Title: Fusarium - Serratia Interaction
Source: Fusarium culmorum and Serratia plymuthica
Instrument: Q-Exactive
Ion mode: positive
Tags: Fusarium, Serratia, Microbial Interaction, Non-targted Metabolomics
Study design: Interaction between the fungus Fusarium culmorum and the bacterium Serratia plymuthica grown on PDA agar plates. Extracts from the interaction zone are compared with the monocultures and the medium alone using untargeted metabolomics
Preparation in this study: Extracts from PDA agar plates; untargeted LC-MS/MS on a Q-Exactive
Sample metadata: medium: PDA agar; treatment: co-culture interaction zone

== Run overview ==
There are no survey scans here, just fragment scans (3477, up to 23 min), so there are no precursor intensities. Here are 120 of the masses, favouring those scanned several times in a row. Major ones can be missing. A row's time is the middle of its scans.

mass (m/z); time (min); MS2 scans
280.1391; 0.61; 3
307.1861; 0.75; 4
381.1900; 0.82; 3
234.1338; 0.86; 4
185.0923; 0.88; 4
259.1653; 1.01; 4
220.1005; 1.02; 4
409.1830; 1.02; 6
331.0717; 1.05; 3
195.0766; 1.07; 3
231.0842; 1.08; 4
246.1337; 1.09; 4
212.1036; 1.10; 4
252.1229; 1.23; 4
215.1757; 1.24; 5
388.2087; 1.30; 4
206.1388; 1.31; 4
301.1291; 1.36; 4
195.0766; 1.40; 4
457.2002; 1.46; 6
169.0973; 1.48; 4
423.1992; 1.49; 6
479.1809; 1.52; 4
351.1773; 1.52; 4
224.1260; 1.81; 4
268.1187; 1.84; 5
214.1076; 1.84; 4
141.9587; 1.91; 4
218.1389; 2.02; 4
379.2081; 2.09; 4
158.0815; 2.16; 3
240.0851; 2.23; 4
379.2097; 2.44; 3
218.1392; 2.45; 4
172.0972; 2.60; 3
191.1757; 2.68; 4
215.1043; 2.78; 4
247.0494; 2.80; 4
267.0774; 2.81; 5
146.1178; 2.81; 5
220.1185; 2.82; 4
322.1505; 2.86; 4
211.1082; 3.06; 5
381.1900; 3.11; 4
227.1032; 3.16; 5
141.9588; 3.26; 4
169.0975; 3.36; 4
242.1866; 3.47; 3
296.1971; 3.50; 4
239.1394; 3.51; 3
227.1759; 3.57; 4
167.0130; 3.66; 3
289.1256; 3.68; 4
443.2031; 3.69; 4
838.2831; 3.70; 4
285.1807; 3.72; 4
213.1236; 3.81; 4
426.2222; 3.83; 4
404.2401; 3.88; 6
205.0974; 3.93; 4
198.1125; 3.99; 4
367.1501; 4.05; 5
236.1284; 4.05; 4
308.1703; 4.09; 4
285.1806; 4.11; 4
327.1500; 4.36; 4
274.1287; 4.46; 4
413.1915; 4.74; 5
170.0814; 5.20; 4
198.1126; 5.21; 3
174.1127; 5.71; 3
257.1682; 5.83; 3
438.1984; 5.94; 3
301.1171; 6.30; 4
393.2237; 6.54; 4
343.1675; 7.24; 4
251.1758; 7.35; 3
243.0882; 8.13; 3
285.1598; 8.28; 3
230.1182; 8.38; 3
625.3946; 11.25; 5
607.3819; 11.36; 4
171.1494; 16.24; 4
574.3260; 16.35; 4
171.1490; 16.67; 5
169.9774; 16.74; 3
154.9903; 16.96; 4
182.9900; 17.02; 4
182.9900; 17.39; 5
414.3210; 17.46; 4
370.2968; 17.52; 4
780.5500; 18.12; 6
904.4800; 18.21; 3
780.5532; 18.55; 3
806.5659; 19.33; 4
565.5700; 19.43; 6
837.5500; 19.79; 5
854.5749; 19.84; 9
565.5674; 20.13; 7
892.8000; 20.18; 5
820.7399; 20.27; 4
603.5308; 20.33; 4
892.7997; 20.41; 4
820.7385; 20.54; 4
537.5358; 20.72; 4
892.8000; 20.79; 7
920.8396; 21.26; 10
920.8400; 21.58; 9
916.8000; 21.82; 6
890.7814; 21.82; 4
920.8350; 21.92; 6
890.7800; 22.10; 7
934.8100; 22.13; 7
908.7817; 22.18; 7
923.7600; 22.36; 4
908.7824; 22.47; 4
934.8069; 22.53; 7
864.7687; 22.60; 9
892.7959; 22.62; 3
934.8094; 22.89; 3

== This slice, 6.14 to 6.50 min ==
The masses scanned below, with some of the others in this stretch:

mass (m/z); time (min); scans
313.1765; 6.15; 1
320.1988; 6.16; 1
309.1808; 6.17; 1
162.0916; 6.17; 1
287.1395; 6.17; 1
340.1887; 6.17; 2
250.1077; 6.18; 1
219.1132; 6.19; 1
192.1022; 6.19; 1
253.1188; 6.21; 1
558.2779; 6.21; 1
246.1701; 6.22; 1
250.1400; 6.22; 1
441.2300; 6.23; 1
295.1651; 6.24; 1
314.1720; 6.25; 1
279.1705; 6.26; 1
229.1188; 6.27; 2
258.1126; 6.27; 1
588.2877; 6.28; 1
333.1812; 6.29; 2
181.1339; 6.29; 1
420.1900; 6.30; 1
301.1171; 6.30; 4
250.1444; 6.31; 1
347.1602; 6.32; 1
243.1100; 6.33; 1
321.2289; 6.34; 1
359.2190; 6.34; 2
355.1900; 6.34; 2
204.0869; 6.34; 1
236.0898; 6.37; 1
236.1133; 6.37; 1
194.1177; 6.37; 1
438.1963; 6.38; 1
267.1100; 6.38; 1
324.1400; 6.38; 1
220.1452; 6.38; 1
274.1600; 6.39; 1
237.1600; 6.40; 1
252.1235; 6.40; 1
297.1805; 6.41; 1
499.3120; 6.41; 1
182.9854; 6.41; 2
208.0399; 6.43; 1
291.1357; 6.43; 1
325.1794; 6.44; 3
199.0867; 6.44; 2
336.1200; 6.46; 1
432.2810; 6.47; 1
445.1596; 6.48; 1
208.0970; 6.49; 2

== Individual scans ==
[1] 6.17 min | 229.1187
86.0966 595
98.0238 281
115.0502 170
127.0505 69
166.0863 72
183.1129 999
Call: C10H17N2O4+; most likely C10H16N2O4 as [M+H]+. No structure assigned. (p = 0.99).
Chance of each structure for C10H16N2O4 [M+H]+: CC(C)CC(NC(=O)C=CC(N)=O)C(=O)O (in silico) (0.16) | CCC(C)C(NC(=O)C=CC(N)=O)C(=O)O (in silico) (0.05) | other (0.79)
Peak formulas, by exact mass: 86.0966: C5H12N+ (C5H5NO4 lost) | 98.0238: C4H4NO2+ (C6H13NO2 lost) | 115.0502: C4H7N2O2+ (C6H10O2 lost) | 127.0505: C5H7N2O2+ (C5H10O2 lost) | 166.0863: C9H12NO2+ (CH5NO2 lost) | 183.1129: C9H15N2O2+ (CH2O2 lost)

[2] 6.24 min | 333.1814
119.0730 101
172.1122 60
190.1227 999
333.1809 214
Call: C18H25N2O4+; most likely C18H24N2O4 as [M+H]+. No structure assigned. (p = 0.98). Likely class: Carboxylic acids and derivatives.
Peak formulas, by exact mass: 119.0730: C8H9N+• | 172.1122: C12H14N+ (C6H11NO4 lost) | 190.1227: C12H16NO+ (C6H9NO3 lost) | 333.1809: C18H25N2O4+ precursor

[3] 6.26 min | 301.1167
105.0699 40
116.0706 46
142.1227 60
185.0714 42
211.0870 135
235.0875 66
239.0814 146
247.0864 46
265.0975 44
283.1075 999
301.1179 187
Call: [M+H]+ of C16H16N2O4; best candidate, uncertain: 3,4,5-trihydroxy-1-(9H-pyrido[3,4-b]indol-1-yl)pentan-1-one, O=C(CC(O)C(O)CO)c1nccc2c1[nH]c1ccccc12. (p = 0.63).
Chance of each structure for C16H16N2O4 [M+H]+: 3,4,5-trihydroxy-1-(9H-pyrido[3,4-b]indol-1-yl)pentan-1-one, O=C(CC(O)C(O)CO)c1nccc2c1[nH]c1ccccc12 (0.63) | 3,4,5-trihydroxy-2-(9H-pyrido[3,4-b]indol-1-yl)pentanal, O=CC(c1nccc2c1[nH]c1ccccc12)C(O)C(O)CO (0.03) | other (0.34)
Peak formulas, by exact mass: 105.0699: C8H9+ (C8H8N2O4 lost) | 116.0706: C5H10NO2+ (C11H7NO2 lost) | 185.0714: C11H9N2O+ (C5H8O3 lost) | 211.0870: C13H11N2O+ (C3H6O3 lost) | 235.0875: C15H11N2O+ | 239.0814: C14H11N2O2+ (C2H6O2 lost) | 247.0864: C16H11N2O+ (3 H2O lost) | 265.0975: C16H13N2O2+ (2 H2O lost) | 283.1075: C16H15N2O3+ (H2O lost) | 301.1179: C16H17N2O4+ precursor

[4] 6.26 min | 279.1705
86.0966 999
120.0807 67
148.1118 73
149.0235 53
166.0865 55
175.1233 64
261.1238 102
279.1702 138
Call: C15H23N2O3+; most likely C15H22N2O3 as [M+H]+. No structure assigned. (p = 0.94). Likely class: Carboxylic acids and derivatives.
Chance of each structure for C15H22N2O3 [M+H]+: H-Ile-Phe, CCC(C)C(N)C(=O)NC(Cc1ccccc1)C(=O)O (0.17) | H-Leu-Phe-OH, CC(C)CC(N)C(=O)NC(Cc1ccccc1)C(=O)O (0.06) | other (0.77)
Peak formulas, by exact mass: 86.0966: C5H12N+ (C10H11NO3 lost) | 120.0807: C8H10N+ (C7H13NO3 lost) | 148.1118: C10H14N+ (C5H9NO3 lost) | 149.0235: C8H5O3+ (C7H18N2 lost) | 166.0865: C9H12NO2+ (C6H11NO lost) | 175.1233: C11H15N2+ (C4H8O3 lost) | 279.1702: C15H23N2O3+ precursor

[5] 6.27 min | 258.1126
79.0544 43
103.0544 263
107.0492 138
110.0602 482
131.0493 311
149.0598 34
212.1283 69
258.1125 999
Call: Ion formula C15H16NO3+; adduct and structure open. (p = 1.00).
Peak formulas, by exact mass: 79.0544: C6H7+ (C9H9NO3 lost) | 103.0544: C8H7+ (C7H9NO3 lost) | 107.0492: C7H7O+ (C8H9NO2 lost) | 110.0602: C6H8NO+ (C9H8O2 lost) | 131.0493: C9H7O+ (C6H9NO2 lost) | 149.0598: C9H9O2+ (C6H7NO lost) | 258.1125: C15H16NO3+ precursor

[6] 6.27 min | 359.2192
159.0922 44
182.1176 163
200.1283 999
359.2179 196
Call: C17H31N2O6+; most likely C17H30N2O6 as [M+H]+. No structure assigned. This scan alone may not settle the call. (p = 0.77).
Peak formulas, by exact mass: 159.0922: C10H11N2+ | 182.1176: C10H16NO2+ (C7H15NO4 lost) | 200.1283: C10H18NO3+ (C7H13NO3 lost) | 359.2179: C17H31N2O6+ precursor

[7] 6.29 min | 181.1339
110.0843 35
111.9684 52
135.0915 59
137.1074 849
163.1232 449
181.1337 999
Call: C10H17N2O+; most likely C10H16N2O as [M+H]+. No structure assigned. (p = 0.85).
Peak formulas, by exact mass: 135.0915: C8H11N2+ (C2H6O lost) | 137.1074: C8H13N2+ (C2H4O lost) | 163.1232: C10H15N2+ (H2O lost) | 181.1337: C10H17N2O+ precursor

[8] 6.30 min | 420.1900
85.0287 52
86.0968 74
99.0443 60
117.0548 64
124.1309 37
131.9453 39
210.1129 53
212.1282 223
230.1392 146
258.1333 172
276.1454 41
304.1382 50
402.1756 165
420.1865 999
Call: Fragments with one fitting formula: 117.0548 C5H9O3+, 99.0443 C5H7O2+, 86.0968 C5H12N+, 85.0287 C4H5O2+. Formula: undetermined. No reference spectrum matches.

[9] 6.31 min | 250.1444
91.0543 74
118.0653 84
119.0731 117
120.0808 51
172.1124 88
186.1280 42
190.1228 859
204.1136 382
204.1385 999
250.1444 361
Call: Ion formula C14H20NO3+; adduct and structure open. (p = 1.00).
Peak formulas, by exact mass: 91.0543: C7H7+ (C7H13NO3 lost) | 118.0653: C8H8N+ (C6H12O3 lost) | 119.0731: C8H9N+• | 120.0808: C8H10N+ (C6H10O3 lost) | 172.1124: C12H14N+ (C2H6O3 lost) | 186.1280: C13H16N+ (CH2O2 + H2O lost) | 190.1228: C12H16NO+ (C2H4O2 lost) | 204.1136: C13H16O2+• | 204.1385: C13H18NO+ (CH2O2 lost) | 250.1444: C14H20NO3+ precursor

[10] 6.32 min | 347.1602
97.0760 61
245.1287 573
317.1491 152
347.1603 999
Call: Neutral losses: CH2O to 317.1491. Tentative formulas, best first: C18H23N2O5+, score 0.73. If right, neutral C18H22N2O5, [M+H]+. Assuming C18H23N2O5+: assigned ions: 317.1491 C17H21N2O4+, 245.1287 C14H17N2O2+, 97.0760 C5H9N2+. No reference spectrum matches.

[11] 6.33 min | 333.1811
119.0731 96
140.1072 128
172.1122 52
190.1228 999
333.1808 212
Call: C18H25N2O4+; most likely C18H24N2O4 as [M+H]+. No structure assigned. (p = 0.91). Likely class: Carboxylic acids and derivatives.
Peak formulas, by exact mass: 140.1072: C8H14NO+ (C10H11NO3 lost) | 172.1122: C12H14N+ (C6H11NO4 lost) | 190.1228: C12H16NO+ (C6H9NO3 lost) | 333.1808: C18H25N2O4+ precursor

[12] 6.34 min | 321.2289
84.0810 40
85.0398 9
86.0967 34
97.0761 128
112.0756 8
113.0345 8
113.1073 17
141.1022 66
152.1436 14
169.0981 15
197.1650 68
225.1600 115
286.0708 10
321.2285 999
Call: Tentative formulas, best first: C17H29N4O2+, score 0.66. If right, neutral C17H28N4O2, [M+H]+. Assuming C17H29N4O2+: assigned ions: 225.1600 C12H21N2O2+, 197.1650 C11H21N2O+, 169.0981 C8H13N2O2+, 152.1436 C10H18N+, 141.1022 C7H13N2O+, 113.1073 C6H13N2+, 113.0345 C4H5N2O2+, 112.0756 C6H10NO+, 97.0761 C5H9N2+, 86.0967 C5H12N+, 85.0398 C3H5N2O+, 84.0810 C5H10N+. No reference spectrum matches.

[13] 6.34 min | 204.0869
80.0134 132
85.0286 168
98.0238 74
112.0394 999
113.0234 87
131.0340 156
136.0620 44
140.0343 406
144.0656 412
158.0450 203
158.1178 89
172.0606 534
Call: Ion formula C8H14NO5+; adduct and structure open. (p = 0.99).
Peak formulas, by exact mass: 80.0134: C4H2NO+ | 85.0286: C4H5O2+ (C4H9NO3 lost) | 98.0238: C4H4NO2+ (C4H10O3 lost) | 112.0394: C5H6NO2+ (C3H8O3 lost) | 113.0234: C5H5O3+ (C3H9NO2 lost) | 131.0340: C5H7O4+ (C3H7NO lost) | 140.0343: C6H6NO3+ | 144.0656: C6H10NO3+ (C2H4O2 lost) | 158.0450: C6H8NO4+ (C2H6O lost) | 172.0606: C7H10NO4+ (CH4O lost)

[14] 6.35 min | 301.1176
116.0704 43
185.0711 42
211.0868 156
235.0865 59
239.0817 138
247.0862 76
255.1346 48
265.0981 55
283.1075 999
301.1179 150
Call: [M+H]+ of C16H16N2O4; best candidate, uncertain: 3,4,5-trihydroxy-1-(9H-pyrido[3,4-b]indol-1-yl)pentan-1-one, O=C(CC(O)C(O)CO)c1nccc2c1[nH]c1ccccc12. (p = 0.64). Likely class: Harmala alkaloids.
Chance of each structure for C16H16N2O4 [M+H]+: 3,4,5-trihydroxy-1-(9H-pyrido[3,4-b]indol-1-yl)pentan-1-one, O=C(CC(O)C(O)CO)c1nccc2c1[nH]c1ccccc12 (0.64) | 3,4,5-trihydroxy-2-(9H-pyrido[3,4-b]indol-1-yl)pentanal, O=CC(c1nccc2c1[nH]c1ccccc12)C(O)C(O)CO (0.03) | other (0.33)
Peak formulas, by exact mass: 116.0704: C5H10NO2+ (C11H7NO2 lost) | 185.0711: C11H9N2O+ (C5H8O3 lost) | 211.0868: C13H11N2O+ (C3H6O3 lost) | 235.0865: C15H11N2O+ | 239.0817: C14H11N2O2+ (C2H6O2 lost) | 247.0862: C16H11N2O+ (3 H2O lost) | 265.0981: C16H13N2O2+ (2 H2O lost) | 283.1075: C16H15N2O3+ (H2O lost) | 301.1179: C16H17N2O4+ precursor

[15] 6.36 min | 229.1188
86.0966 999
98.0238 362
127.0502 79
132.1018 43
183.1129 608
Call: C10H17N2O4+; most likely C10H16N2O4 as [M+H]+. No structure assigned. (p = 0.99). Likely class: Carboxylic acids and derivatives.
Chance of each structure for C10H16N2O4 [M+H]+: CC(C)CC(NC(=O)C=CC(N)=O)C(=O)O (in silico) (0.16) | CCC(C)C(NC(=O)C=CC(N)=O)C(=O)O (in silico) (0.05) | other (0.79)
Peak formulas, by exact mass: 86.0966: C5H12N+ (C5H5NO4 lost) | 98.0238: C4H4NO2+ (C6H13NO2 lost) | 127.0502: C5H7N2O2+ (C5H10O2 lost) | 132.1018: C6H14NO2+ (C4H3NO2 lost) | 183.1129: C9H15N2O2+ (CH2O2 lost)

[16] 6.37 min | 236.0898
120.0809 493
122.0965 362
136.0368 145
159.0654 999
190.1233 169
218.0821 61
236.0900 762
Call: Best ion formula, uncertain: C10H15NNaO4+. (p = 0.74).
Peak formulas, by exact mass: 120.0809: C8H10N+ (C2H5NaO4 lost) | 122.0965: C8H12N+ (C2H3NaO4 lost) | 136.0368: C5H7NNaO2+ (C5H8O2 lost) | 159.0654: C7H11O4+ (C3H4NNa lost) | 236.0900: C10H15NNaO4+ precursor

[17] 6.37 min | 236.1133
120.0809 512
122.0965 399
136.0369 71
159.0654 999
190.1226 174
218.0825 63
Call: Best ion formula, uncertain: C9H18NO6+. This scan alone may not settle the call. (p = 0.90).
Peak formulas, by exact mass: 159.0654: C7H11O4+ (C2H7NO2 lost)

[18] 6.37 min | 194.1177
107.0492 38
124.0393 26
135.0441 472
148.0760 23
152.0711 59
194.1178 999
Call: Ion formula C11H16NO2+; adduct and structure open. (p = 0.99).
Chance of each structure for C11H16NO2 [M]+: (4-carboxyphenyl)methyl-trimethylazanium, C[N+](C)(C)Cc1ccc(C(=O)O)cc1 (0.15) | C[N+](C)(C)CC(=O)c1ccc(O)cc1 (in silico) (0.07) | other (0.78)
Peak formulas, by exact mass: 107.0492: C7H7O+ (C4H9NO lost) | 124.0393: C6H6NO2+ (C5H10 lost) | 135.0441: C8H7O2+ (C3H9N lost) | 148.0760: C9H10NO+ (C2H6O lost) | 152.0711: C8H10NO2+ (C3H6 lost) | 194.1178: C11H16NO2+ precursor

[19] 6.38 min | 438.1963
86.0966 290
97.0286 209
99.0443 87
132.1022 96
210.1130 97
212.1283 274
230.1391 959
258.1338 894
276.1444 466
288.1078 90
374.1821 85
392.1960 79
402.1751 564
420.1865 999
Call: Ion formula C18H32NO11+; adduct and structure open. (p = 0.99).
Peak formulas, by exact mass: 86.0966: C5H12N+ | 97.0286: C5H5O2+ | 99.0443: C5H7O2+ | 132.1022: C6H14NO2+ | 210.1130: C11H16NO3+ | 212.1283: C11H18NO3+ | 230.1391: C11H20NO4+ | 258.1338: C12H20NO5+ (C6H12O6 lost) | 276.1444: C12H22NO6+ (C6H10O5 lost) | 288.1078: C12H18NO7+ (C6H14O4 lost) | 374.1821: C17H28NO8+ (CH2O2 + H2O lost) | 402.1751: C18H28NO9+ (2 H2O lost) | 420.1865: C18H30NO10+ (H2O lost)

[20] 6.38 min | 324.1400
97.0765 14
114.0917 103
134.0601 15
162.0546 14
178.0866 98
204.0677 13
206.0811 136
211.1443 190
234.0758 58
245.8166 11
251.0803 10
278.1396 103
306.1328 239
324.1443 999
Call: Fragments with one fitting formula: 114.0917 C6H12NO+, 97.0765 C5H9N2+. Formula: undetermined. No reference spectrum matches.

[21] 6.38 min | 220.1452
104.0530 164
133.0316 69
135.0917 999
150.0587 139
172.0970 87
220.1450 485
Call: Best ion formula, uncertain: C12H18N3O+. (p = 0.55).
Chance of each structure for C12H17N3O [M+H]+: Cn1ncc2c1CCCC2NC(=O)C1CC1 (0.18) | other (0.82)
Peak formulas, by exact mass: 135.0917: C8H11N2+ (C4H7NO lost) | 220.1450: C12H18N3O+ precursor

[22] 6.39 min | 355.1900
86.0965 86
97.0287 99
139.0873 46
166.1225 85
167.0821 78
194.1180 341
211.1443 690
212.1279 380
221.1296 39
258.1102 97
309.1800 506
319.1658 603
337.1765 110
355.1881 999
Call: Fragments with one fitting formula: 139.0873 C7H11N2O+, 97.0287 C5H5O2+, 86.0965 C5H12N+. Formula: undetermined. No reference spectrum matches.

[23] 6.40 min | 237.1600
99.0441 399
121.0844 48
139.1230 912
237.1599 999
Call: C13H21N2O2+; most likely C13H20N2O2 as [M+H]+. No structure assigned. (p = 0.72).
Peak formulas, by exact mass: 99.0441: C5H7O2+ (C8H14N2 lost) | 139.1230: C8H15N2+ (C5H6O2 lost) | 237.1599: C13H21N2O2+ precursor

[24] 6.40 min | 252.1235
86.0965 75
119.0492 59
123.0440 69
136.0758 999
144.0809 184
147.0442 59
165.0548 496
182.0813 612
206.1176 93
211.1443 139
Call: C13H17NO4, seen as [M+H]+. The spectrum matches Tyr-C4:0, CCCC(=O)NC(Cc1ccc(O)cc1)C(=O)O (MSI level 2).
Peak formulas, by exact mass: 119.0492: C8H7O+ (C5H11NO3 lost) | 123.0440: C7H7O2+ (C6H11NO2 lost) | 136.0758: C8H10NO+ tyrosine immonium | 147.0442: C9H7O2+ (C4H11NO2 lost) | 165.0548: C9H9O3+ from *C(Cc1ccc(O)cc1)C(=O)O | 182.0813: C9H12NO3+ from *NC(Cc1ccc(O)cc1)C(=O)O | 206.1176: C12H16NO2+ (CH2O2 lost)

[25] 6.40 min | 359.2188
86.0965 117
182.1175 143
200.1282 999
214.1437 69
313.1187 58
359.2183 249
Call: C17H31N2O6+; most likely C17H30N2O6 as [M+H]+. No structure assigned. (p = 0.98). Likely class: Carboxylic acids and derivatives.
Peak formulas, by exact mass: 86.0965: C5H12N+ | 182.1175: C10H16NO2+ (C7H15NO4 lost) | 200.1282: C10H18NO3+ (C7H13NO3 lost) | 214.1437: C11H20NO3+ (C6H11NO3 lost) | 359.2183: C17H31N2O6+ precursor

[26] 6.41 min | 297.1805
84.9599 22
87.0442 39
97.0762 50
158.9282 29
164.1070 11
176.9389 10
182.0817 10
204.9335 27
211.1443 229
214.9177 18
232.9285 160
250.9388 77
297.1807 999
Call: Best ion formula, uncertain: C15H25N2O4+. This spectrum alone may not be enough to confirm it. (p = 0.62).
Peak formulas, by exact mass: 87.0442: C4H7O2+ | 97.0762: C5H9N2+ | 164.1070: C10H14NO+ (C5H11NO3 lost) | 182.0817: C9H12NO3+ (C6H13NO lost) | 211.1443: C11H19N2O2+ (C4H6O2 lost) | 297.1807: C15H25N2O4+ precursor

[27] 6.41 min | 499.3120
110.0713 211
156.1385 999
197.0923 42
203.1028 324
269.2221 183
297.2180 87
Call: Fragments with one fitting formula: 156.1385 C9H18NO+, 110.0713 C5H8N3+. Tentative formulas, best first: C24H43N4O7+, score 0.11. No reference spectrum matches.

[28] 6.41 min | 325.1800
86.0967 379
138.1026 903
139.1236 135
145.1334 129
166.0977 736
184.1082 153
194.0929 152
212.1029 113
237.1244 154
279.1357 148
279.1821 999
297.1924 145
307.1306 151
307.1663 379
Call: Fragments with one fitting formula: 139.1236 C8H15N2+, 138.1026 C7H12N3+, 86.0967 C5H12N+. Formula: undetermined. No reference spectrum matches.

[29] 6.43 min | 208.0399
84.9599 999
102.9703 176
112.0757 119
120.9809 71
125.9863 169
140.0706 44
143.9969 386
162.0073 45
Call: Probably not a sample metabolite as such: calcium adduct ion, CaC7H10N3O2+. (p = 0.80)

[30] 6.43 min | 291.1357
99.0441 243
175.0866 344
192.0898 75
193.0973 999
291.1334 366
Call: Tentative formulas, best first: C15H19N2O4+, score 0.44. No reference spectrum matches.

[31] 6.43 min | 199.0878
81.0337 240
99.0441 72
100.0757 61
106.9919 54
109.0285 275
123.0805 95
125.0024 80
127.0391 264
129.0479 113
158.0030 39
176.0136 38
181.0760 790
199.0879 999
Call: C12H11N2O+; most likely C12H10N2O as [M+H]+. No structure assigned. This scan alone may not settle the call. (p = 0.92).
Chance of each structure for C12H10N2O [M+H]+: OCc1nccc2c1[nH]c1ccccc12 (0.06) | 9H-pyrido[3,4-b]indol-3-ylmethanol, OCc1cc2c(cn1)[nH]c1ccccc12 (0.05) | 4-Nitrosodiphenylamine, O=Nc1ccc(Nc2ccccc2)cc1 (0.03) | other (0.86)
Peak formulas, by exact mass: 81.0337: C5H5O+ (C7H6N2 lost) | 181.0760: C12H9N2+ (H2O lost) | 199.0879: C12H11N2O+ precursor

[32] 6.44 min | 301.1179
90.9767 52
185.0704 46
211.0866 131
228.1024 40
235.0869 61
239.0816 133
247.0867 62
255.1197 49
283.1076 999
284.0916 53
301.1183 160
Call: [M+H]+ of C16H16N2O4; best candidate, uncertain: 3,4,5-trihydroxy-1-(9H-pyrido[3,4-b]indol-1-yl)pentan-1-one, O=C(CC(O)C(O)CO)c1nccc2c1[nH]c1ccccc12. (p = 0.62). Likely class: Harmala alkaloids.
Chance of each structure for C16H16N2O4 [M+H]+: 3,4,5-trihydroxy-1-(9H-pyrido[3,4-b]indol-1-yl)pentan-1-one, O=C(CC(O)C(O)CO)c1nccc2c1[nH]c1ccccc12 (0.62) | 3,4,5-trihydroxy-2-(9H-pyrido[3,4-b]indol-1-yl)pentanal, O=CC(c1nccc2c1[nH]c1ccccc12)C(O)C(O)CO (0.03) | other (0.35)
Peak formulas, by exact mass: 185.0704: C11H9N2O+ (C5H8O3 lost) | 211.0866: C13H11N2O+ (C3H6O3 lost) | 228.1024: C14H14NO2+ (C2H3NO2 lost) | 235.0869: C15H11N2O+ | 239.0816: C14H11N2O2+ (C2H6O2 lost) | 247.0867: C16H11N2O+ (3 H2O lost) | 283.1076: C16H15N2O3+ (H2O lost) | 284.0916: C16H14NO4+ (NH3 lost) | 301.1183: C16H17N2O4+ precursor

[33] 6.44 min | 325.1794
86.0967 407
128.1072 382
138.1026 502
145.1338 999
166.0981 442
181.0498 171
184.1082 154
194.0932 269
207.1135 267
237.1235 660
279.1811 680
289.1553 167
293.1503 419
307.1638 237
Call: Fragments with one fitting formula: 145.1338 C7H17N2O+, 138.1026 C7H12N3+, 128.1072 C7H14NO+, 86.0967 C5H12N+. Formula: undetermined. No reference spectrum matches.

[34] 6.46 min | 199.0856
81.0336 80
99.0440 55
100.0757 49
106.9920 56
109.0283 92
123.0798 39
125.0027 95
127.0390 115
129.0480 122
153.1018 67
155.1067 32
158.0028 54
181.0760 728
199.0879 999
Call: C12H11N2O+; most likely C12H10N2O as [M+H]+. No structure assigned. (p = 0.93).
Chance of each structure for C12H10N2O [M+H]+: OCc1nccc2c1[nH]c1ccccc12 (0.07) | 9H-pyrido[3,4-b]indol-3-ylmethanol, OCc1cc2c(cn1)[nH]c1ccccc12 (0.05) | 4-Nitrosodiphenylamine, O=Nc1ccc(Nc2ccccc2)cc1 (0.03) | other (0.85)
Peak formulas, by exact mass: 81.0336: C5H5O+ (C7H6N2 lost) | 181.0760: C12H9N2+ (H2O lost) | 199.0879: C12H11N2O+ precursor

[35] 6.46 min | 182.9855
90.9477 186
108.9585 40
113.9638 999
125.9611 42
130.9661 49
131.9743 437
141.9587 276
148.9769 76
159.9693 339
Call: Reads as inorganic or metal-containing ion. (p = 0.80)

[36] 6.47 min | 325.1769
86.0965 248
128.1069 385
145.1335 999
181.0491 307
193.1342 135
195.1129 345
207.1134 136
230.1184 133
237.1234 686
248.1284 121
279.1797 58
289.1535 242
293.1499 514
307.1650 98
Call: Neutral losses: CH4O to 293.1499, C5H8O4 to 193.1342. Tentative formulas, best first: C16H25N2O5+, score 0.81. If right, neutral C16H24N2O5, [M+H]+. Assuming C16H25N2O5+: fragments: 307.1650 C16H23N2O4+, 293.1499 C15H21N2O4+, 289.1535 C16H21N2O3+, 248.1284 C14H18NO3+, 237.1234 C12H17N2O3+, 230.1184 C14H16NO2+, 207.1134 C11H15N2O2+, 195.1129 C10H15N2O2+, 193.1342 C11H17N2O+, 181.0491 C9H9O4+, 145.1335 C7H17N2O+, 128.1069 C7H14NO+, 86.0965 C5H12N+. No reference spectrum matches.

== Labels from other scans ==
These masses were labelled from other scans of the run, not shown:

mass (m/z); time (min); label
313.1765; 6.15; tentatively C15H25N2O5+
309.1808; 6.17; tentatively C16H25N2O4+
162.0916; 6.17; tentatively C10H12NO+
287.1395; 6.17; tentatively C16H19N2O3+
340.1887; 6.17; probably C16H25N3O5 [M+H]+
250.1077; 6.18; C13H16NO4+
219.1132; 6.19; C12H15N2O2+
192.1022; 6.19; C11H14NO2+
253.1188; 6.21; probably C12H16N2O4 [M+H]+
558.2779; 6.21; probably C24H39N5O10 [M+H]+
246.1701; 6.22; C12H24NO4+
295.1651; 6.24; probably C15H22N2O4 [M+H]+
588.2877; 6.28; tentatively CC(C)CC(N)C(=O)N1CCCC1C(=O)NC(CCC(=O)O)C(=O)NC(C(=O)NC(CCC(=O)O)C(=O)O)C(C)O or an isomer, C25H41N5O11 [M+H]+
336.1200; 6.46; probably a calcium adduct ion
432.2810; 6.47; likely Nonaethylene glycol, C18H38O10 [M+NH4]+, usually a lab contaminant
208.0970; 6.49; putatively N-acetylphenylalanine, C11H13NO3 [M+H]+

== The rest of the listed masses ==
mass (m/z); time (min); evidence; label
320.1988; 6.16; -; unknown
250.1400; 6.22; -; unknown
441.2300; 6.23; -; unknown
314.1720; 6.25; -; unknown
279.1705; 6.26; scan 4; probably C15H22N2O3 [M+H]+
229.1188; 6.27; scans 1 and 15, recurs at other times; probably C10H16N2O4 [M+H]+ (perhaps background, or a peak's tail)
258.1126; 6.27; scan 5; C15H16NO3+
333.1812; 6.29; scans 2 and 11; probably C18H24N2O4 [M+H]+
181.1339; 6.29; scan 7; probably C10H16N2O [M+H]+
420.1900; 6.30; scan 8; unknown
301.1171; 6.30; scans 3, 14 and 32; tentatively 3,4,5-trihydroxy-1-(9H-pyrido[3,4-b]indol-1-yl)pentan-1-one, C16H16N2O4 [M+H]+
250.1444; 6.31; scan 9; C14H20NO3+
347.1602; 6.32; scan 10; unknown
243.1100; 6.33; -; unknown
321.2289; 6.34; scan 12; unknown
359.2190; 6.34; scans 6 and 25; probably C17H30N2O6 [M+H]+
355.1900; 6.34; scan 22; unknown
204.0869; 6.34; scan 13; C8H14NO5+
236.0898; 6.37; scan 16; tentatively C10H15NNaO4+
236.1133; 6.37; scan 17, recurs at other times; tentatively C9H18NO6+ (perhaps background, or a peak's tail)
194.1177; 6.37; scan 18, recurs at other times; C11H16NO2+ (perhaps background, or a peak's tail)
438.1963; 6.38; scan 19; C18H32NO11+
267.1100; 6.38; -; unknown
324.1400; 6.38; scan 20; unknown
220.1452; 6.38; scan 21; tentatively C12H18N3O+
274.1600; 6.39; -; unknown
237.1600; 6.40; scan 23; probably C13H20N2O2 [M+H]+
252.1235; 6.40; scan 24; putatively Tyr-C4:0, C13H17NO4 [M+H]+
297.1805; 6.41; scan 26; tentatively C15H25N2O4+
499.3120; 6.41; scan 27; unknown
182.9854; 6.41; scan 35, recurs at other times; probably an inorganic or metal-containing ion (perhaps background, or a peak's tail)
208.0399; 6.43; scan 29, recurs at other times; probably a calcium adduct ion (perhaps background, or a peak's tail)
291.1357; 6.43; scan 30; unknown
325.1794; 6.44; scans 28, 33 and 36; unknown
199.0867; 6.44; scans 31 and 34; probably C12H10N2O [M+H]+
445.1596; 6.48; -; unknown